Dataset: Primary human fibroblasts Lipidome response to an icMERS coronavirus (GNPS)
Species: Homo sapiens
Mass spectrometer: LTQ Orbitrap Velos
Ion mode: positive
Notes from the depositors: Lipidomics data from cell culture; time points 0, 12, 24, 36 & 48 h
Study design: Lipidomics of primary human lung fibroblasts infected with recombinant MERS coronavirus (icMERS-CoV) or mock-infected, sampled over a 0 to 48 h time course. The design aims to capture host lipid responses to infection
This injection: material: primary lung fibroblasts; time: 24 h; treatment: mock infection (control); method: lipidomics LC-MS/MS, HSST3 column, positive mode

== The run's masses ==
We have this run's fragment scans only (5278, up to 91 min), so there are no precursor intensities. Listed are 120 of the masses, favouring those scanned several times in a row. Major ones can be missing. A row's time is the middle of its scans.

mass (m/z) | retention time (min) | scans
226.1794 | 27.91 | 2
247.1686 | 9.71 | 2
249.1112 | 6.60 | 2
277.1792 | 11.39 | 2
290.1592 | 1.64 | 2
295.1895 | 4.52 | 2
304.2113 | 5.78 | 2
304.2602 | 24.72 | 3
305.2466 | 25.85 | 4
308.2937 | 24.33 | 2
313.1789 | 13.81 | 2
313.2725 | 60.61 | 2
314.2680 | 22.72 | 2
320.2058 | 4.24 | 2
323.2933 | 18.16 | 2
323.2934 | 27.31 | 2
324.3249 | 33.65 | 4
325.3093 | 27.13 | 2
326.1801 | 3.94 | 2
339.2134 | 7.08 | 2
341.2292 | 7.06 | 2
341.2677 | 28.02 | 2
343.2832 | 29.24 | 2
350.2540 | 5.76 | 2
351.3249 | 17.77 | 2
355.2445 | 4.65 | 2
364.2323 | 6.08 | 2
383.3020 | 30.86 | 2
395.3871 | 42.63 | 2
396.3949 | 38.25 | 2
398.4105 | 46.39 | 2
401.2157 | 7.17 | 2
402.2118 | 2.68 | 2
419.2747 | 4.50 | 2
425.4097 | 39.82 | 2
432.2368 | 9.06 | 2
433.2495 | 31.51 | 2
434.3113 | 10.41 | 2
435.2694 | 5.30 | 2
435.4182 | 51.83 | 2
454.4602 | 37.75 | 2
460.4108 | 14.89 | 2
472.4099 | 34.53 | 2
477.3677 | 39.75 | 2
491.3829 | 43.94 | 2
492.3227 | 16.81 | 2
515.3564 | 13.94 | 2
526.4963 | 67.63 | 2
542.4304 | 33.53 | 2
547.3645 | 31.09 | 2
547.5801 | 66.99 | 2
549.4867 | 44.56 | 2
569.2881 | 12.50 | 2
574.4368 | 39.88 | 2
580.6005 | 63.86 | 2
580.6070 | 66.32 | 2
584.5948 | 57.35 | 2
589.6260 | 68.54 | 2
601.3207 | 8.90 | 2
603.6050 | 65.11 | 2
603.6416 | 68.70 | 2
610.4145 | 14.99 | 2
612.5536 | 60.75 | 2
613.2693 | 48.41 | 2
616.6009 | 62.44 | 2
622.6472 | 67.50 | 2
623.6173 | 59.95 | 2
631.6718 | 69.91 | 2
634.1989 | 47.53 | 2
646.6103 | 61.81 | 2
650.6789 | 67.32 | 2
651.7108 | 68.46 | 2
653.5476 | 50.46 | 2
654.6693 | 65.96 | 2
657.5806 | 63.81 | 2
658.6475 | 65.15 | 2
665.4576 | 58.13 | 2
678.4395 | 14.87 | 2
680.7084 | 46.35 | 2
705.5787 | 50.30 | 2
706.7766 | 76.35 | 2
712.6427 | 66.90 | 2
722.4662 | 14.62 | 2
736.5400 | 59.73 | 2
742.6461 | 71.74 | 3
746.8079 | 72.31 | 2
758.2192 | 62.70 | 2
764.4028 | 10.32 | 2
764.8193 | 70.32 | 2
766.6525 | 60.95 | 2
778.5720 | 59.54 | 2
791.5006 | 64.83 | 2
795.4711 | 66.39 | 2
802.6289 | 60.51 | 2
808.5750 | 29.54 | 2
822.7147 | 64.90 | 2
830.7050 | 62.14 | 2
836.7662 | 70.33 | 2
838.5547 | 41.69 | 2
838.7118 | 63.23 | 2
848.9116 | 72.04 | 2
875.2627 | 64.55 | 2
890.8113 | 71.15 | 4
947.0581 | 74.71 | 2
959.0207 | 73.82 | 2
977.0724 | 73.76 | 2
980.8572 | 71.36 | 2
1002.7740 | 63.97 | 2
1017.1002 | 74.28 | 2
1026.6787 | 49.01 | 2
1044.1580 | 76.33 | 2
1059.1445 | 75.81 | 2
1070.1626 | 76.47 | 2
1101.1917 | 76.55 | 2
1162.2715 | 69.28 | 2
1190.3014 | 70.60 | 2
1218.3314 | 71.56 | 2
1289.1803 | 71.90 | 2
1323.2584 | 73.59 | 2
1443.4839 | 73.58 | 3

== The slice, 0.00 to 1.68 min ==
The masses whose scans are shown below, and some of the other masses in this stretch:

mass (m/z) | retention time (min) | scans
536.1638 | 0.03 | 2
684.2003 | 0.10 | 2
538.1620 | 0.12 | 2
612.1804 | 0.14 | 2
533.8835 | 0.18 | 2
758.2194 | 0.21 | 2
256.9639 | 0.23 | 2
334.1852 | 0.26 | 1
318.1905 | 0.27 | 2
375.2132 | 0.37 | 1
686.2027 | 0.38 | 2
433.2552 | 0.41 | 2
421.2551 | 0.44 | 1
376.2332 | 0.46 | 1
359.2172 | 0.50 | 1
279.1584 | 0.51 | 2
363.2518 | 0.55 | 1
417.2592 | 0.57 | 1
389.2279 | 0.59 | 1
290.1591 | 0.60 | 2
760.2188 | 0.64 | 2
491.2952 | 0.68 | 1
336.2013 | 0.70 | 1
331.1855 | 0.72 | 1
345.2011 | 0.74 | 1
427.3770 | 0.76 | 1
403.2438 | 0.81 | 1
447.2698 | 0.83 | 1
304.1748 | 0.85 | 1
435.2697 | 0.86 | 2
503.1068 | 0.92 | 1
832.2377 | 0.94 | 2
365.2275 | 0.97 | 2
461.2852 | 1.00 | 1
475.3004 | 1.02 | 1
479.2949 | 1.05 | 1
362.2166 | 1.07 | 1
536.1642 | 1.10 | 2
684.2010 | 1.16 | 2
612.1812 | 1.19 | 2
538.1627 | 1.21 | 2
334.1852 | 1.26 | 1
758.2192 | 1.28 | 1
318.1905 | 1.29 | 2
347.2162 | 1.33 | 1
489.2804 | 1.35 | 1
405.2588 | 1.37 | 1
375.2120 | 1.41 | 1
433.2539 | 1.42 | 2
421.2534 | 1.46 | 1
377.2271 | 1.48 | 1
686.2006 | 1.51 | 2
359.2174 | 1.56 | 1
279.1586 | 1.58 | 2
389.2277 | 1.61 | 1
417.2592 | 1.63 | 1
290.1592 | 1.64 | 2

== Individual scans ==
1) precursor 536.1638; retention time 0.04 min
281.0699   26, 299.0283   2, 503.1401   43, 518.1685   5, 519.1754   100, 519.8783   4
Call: Likely siloxane background ion. A better scan would help confirm this.

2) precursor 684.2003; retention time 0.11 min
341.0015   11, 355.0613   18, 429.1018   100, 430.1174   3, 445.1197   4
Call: Likely siloxane background ion. A better scan would help confirm this.

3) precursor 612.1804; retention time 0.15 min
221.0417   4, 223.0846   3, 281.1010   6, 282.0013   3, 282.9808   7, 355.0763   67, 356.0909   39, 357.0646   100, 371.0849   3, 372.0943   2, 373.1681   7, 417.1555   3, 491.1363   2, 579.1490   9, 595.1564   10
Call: Likely siloxane background ion. A better scan would help confirm this.

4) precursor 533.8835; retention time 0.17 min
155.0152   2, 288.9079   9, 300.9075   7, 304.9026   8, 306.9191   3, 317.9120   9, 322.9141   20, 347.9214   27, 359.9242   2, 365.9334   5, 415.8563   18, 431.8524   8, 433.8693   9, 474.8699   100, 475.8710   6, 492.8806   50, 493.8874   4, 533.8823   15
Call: Likely inorganic or metal-containing ion.

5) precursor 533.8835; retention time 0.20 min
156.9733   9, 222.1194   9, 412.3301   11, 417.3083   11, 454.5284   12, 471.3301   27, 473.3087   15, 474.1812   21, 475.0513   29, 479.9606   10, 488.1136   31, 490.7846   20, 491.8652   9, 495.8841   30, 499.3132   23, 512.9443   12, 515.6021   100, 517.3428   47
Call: Likely inorganic or metal-containing ion. A better scan would help confirm this.

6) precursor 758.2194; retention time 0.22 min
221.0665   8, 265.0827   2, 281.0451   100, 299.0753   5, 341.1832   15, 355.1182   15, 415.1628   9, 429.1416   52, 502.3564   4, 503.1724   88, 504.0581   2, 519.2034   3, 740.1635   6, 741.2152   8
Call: Likely siloxane background ion. A better scan would help confirm this.

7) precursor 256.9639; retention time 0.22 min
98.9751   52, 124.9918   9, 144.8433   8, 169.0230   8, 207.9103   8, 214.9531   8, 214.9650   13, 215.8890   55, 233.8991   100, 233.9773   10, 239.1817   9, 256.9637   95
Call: Likely inorganic or metal-containing ion.

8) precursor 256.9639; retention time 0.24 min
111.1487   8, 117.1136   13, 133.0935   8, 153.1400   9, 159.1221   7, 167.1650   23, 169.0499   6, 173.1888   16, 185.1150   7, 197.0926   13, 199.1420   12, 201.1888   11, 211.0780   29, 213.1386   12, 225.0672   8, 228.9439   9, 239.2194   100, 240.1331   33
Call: Likely inorganic or metal-containing ion. A better scan would help confirm this.

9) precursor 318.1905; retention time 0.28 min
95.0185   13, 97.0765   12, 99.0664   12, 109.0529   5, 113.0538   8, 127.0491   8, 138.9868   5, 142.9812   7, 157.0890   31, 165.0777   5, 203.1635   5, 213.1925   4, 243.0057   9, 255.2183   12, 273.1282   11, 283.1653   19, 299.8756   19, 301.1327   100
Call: The ion is C15H28NO6+. A better scan would help confirm this. Much of the strong signal is not assigned to this ion.

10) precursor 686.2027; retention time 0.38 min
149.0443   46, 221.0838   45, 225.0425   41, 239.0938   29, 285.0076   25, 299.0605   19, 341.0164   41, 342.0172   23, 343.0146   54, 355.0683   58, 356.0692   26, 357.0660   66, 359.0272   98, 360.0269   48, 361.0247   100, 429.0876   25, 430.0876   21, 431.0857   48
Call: Likely siloxane background ion.

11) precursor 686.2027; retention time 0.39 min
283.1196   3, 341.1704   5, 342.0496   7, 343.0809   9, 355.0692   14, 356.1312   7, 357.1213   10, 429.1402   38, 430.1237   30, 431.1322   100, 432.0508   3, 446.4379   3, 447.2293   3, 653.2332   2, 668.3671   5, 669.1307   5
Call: Likely siloxane background ion. A better scan would help confirm this.

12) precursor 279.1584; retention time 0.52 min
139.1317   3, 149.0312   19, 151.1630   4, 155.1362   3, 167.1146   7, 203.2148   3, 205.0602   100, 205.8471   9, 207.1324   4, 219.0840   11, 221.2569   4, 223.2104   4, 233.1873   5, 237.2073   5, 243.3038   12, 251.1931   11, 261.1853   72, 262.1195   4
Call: The ion is C16H23O4+. A better scan would help confirm this. Much of the strong signal is not assigned to this ion.

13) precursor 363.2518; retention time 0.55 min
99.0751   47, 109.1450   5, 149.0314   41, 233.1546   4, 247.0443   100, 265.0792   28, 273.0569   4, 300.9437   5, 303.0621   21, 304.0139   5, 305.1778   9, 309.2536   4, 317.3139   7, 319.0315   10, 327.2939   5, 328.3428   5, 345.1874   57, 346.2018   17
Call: Best ion formula, uncertain: C22H35O4+. A better scan would help confirm this. Much of the strong signal is not assigned to this ion.

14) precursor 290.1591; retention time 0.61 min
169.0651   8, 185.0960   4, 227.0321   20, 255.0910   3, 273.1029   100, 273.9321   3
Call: The ion is C13H24NO6+. A better scan would help confirm this. Much of the strong signal is not assigned to this ion.

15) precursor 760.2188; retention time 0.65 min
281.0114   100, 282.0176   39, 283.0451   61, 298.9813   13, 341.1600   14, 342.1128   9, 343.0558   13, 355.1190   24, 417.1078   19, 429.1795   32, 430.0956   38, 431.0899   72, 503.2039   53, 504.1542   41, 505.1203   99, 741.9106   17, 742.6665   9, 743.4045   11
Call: Likely siloxane background ion. A better scan would help confirm this.

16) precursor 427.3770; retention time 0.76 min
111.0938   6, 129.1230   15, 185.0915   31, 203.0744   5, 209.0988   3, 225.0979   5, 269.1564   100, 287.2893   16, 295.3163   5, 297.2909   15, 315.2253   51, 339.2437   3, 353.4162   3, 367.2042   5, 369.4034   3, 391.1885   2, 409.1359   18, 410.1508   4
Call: Best ion formula, uncertain: C26H51O4+. A better scan would help confirm this. Much of the strong signal is not assigned to this ion.

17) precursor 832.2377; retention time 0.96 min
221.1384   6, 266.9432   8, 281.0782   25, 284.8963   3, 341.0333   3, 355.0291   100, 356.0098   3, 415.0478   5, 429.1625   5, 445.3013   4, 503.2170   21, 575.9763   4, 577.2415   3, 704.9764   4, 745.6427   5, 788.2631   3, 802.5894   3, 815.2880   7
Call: Likely siloxane background ion. A better scan would help confirm this.

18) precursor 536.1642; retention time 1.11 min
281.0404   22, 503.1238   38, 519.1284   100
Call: Likely siloxane background ion. A better scan would help confirm this.

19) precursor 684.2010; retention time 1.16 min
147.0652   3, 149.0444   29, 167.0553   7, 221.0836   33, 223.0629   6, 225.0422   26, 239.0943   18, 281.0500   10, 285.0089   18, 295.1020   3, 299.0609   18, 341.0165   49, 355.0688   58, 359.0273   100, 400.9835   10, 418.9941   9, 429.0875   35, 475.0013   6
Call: Likely siloxane background ion.

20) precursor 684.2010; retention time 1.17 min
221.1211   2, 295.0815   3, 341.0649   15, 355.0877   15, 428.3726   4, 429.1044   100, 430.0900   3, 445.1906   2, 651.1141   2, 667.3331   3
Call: Likely siloxane background ion. A better scan would help confirm this.

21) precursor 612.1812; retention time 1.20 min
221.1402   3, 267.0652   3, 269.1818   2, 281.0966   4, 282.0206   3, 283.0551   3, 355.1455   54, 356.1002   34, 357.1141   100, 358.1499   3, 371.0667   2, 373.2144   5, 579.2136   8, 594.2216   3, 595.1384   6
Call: Likely siloxane background ion. A better scan would help confirm this.

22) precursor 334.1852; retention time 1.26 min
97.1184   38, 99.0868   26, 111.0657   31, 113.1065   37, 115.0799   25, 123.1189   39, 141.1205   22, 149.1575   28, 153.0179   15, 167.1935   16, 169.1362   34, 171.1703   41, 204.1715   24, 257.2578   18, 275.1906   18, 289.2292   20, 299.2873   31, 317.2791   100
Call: Fragments with one fitting formula: 113.1065 C6H13N2+, 111.0657 C4H7N4+.

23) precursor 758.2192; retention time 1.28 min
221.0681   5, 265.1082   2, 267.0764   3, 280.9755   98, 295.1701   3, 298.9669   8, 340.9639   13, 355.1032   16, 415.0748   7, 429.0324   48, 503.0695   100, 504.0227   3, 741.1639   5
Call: Likely siloxane background ion. A better scan would help confirm this.

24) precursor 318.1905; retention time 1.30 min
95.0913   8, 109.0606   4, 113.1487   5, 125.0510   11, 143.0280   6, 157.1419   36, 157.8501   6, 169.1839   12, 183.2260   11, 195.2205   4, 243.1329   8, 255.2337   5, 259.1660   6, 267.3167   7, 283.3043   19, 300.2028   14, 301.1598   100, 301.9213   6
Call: The ion is C15H28NO6+. A better scan would help confirm this.

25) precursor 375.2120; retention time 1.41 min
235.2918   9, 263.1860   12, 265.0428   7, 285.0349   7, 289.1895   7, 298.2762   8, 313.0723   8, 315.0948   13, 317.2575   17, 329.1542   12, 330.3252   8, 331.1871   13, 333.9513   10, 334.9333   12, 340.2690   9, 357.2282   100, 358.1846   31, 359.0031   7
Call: Best ion formula, uncertain: C20H32NaO5+. A better scan would help confirm this. Much of the strong signal is not assigned to this ion.

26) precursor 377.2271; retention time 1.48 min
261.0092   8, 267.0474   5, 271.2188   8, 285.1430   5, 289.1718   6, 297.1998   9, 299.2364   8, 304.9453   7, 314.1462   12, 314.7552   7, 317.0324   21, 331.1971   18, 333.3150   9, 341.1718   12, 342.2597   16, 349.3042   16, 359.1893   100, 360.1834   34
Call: Best ion formula, uncertain: C20H34NaO5+. A better scan would help confirm this. Much of the strong signal is not assigned to this ion.

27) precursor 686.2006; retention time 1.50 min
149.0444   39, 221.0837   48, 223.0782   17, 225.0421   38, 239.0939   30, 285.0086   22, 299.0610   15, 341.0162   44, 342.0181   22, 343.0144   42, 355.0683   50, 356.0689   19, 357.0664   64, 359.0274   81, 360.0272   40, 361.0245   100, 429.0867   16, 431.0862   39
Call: Likely siloxane background ion.

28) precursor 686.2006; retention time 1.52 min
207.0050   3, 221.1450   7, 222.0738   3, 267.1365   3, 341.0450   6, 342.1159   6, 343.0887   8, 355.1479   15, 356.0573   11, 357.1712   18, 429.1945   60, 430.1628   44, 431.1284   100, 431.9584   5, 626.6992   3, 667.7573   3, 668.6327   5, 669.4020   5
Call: Likely siloxane background ion. A better scan would help confirm this.

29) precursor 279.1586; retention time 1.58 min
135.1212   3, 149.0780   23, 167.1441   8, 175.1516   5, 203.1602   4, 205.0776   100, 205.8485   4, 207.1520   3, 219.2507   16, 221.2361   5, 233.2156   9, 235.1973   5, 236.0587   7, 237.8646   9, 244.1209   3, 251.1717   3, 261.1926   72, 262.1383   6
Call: The ion is C16H23O4+. A better scan would help confirm this. Much of the strong signal is not assigned to this ion.

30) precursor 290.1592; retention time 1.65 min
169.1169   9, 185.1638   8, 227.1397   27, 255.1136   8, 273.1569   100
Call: The ion is C13H24NO6+. A better scan would help confirm this.

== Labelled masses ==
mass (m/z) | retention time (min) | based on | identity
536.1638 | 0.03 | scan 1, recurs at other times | probably a siloxane background ion (perhaps background, or a peak's tail)
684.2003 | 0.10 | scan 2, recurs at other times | probably a siloxane background ion (perhaps background, or a peak's tail)
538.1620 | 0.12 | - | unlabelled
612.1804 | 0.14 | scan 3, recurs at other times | probably a siloxane background ion (perhaps background, or a peak's tail)
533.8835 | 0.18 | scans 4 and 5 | probably an inorganic or metal-containing ion
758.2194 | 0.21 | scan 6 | probably a siloxane background ion
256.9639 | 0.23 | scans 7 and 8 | probably an inorganic or metal-containing ion
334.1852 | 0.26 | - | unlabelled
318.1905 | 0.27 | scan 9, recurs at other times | probably C15H28NO6+ (the spectrum may be mixed) (perhaps background, or a peak's tail)
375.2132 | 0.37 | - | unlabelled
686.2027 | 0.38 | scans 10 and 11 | probably a siloxane background ion
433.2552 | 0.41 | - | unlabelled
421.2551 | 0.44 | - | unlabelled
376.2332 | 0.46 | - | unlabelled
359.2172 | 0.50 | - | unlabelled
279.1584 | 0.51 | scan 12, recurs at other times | probably C16H23O4+ (the spectrum may be mixed) (perhaps background, or a peak's tail)
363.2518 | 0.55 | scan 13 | tentatively C22H35O4+ (the spectrum may be mixed)
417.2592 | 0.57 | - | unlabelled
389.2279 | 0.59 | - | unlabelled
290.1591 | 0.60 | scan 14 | probably C13H24NO6+ (the spectrum may be mixed)
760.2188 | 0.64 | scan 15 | probably a siloxane background ion
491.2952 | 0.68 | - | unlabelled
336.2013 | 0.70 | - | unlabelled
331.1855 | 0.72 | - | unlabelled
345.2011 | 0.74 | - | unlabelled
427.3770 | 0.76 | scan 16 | tentatively C26H51O4+ (the spectrum may be mixed)
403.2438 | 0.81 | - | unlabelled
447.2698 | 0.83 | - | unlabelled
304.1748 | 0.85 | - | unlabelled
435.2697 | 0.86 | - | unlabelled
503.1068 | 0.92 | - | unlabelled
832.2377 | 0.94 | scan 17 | probably a siloxane background ion
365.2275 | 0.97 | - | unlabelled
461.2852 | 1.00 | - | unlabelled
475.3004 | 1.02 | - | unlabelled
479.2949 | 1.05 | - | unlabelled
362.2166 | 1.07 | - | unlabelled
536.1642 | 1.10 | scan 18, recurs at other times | probably a siloxane background ion (perhaps background, or a peak's tail)
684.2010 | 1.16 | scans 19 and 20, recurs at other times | probably a siloxane background ion (perhaps background, or a peak's tail)
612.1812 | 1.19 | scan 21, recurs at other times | probably a siloxane background ion (perhaps background, or a peak's tail)
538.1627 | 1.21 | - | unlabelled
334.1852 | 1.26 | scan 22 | unlabelled
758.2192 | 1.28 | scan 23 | probably a siloxane background ion
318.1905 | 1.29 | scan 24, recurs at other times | probably C15H28NO6+ (perhaps background, or a peak's tail)
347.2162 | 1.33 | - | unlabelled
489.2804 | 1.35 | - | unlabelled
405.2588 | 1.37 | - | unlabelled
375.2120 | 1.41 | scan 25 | tentatively C20H32NaO5+ (the spectrum may be mixed)
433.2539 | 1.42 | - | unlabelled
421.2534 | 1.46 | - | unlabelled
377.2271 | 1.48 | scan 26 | tentatively C20H34NaO5+ (the spectrum may be mixed)
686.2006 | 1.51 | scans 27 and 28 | probably a siloxane background ion
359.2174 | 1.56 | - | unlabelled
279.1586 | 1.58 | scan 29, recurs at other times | probably C16H23O4+ (the spectrum may be mixed) (perhaps background, or a peak's tail)
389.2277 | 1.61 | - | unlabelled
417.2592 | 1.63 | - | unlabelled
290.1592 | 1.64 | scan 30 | probably C13H24NO6+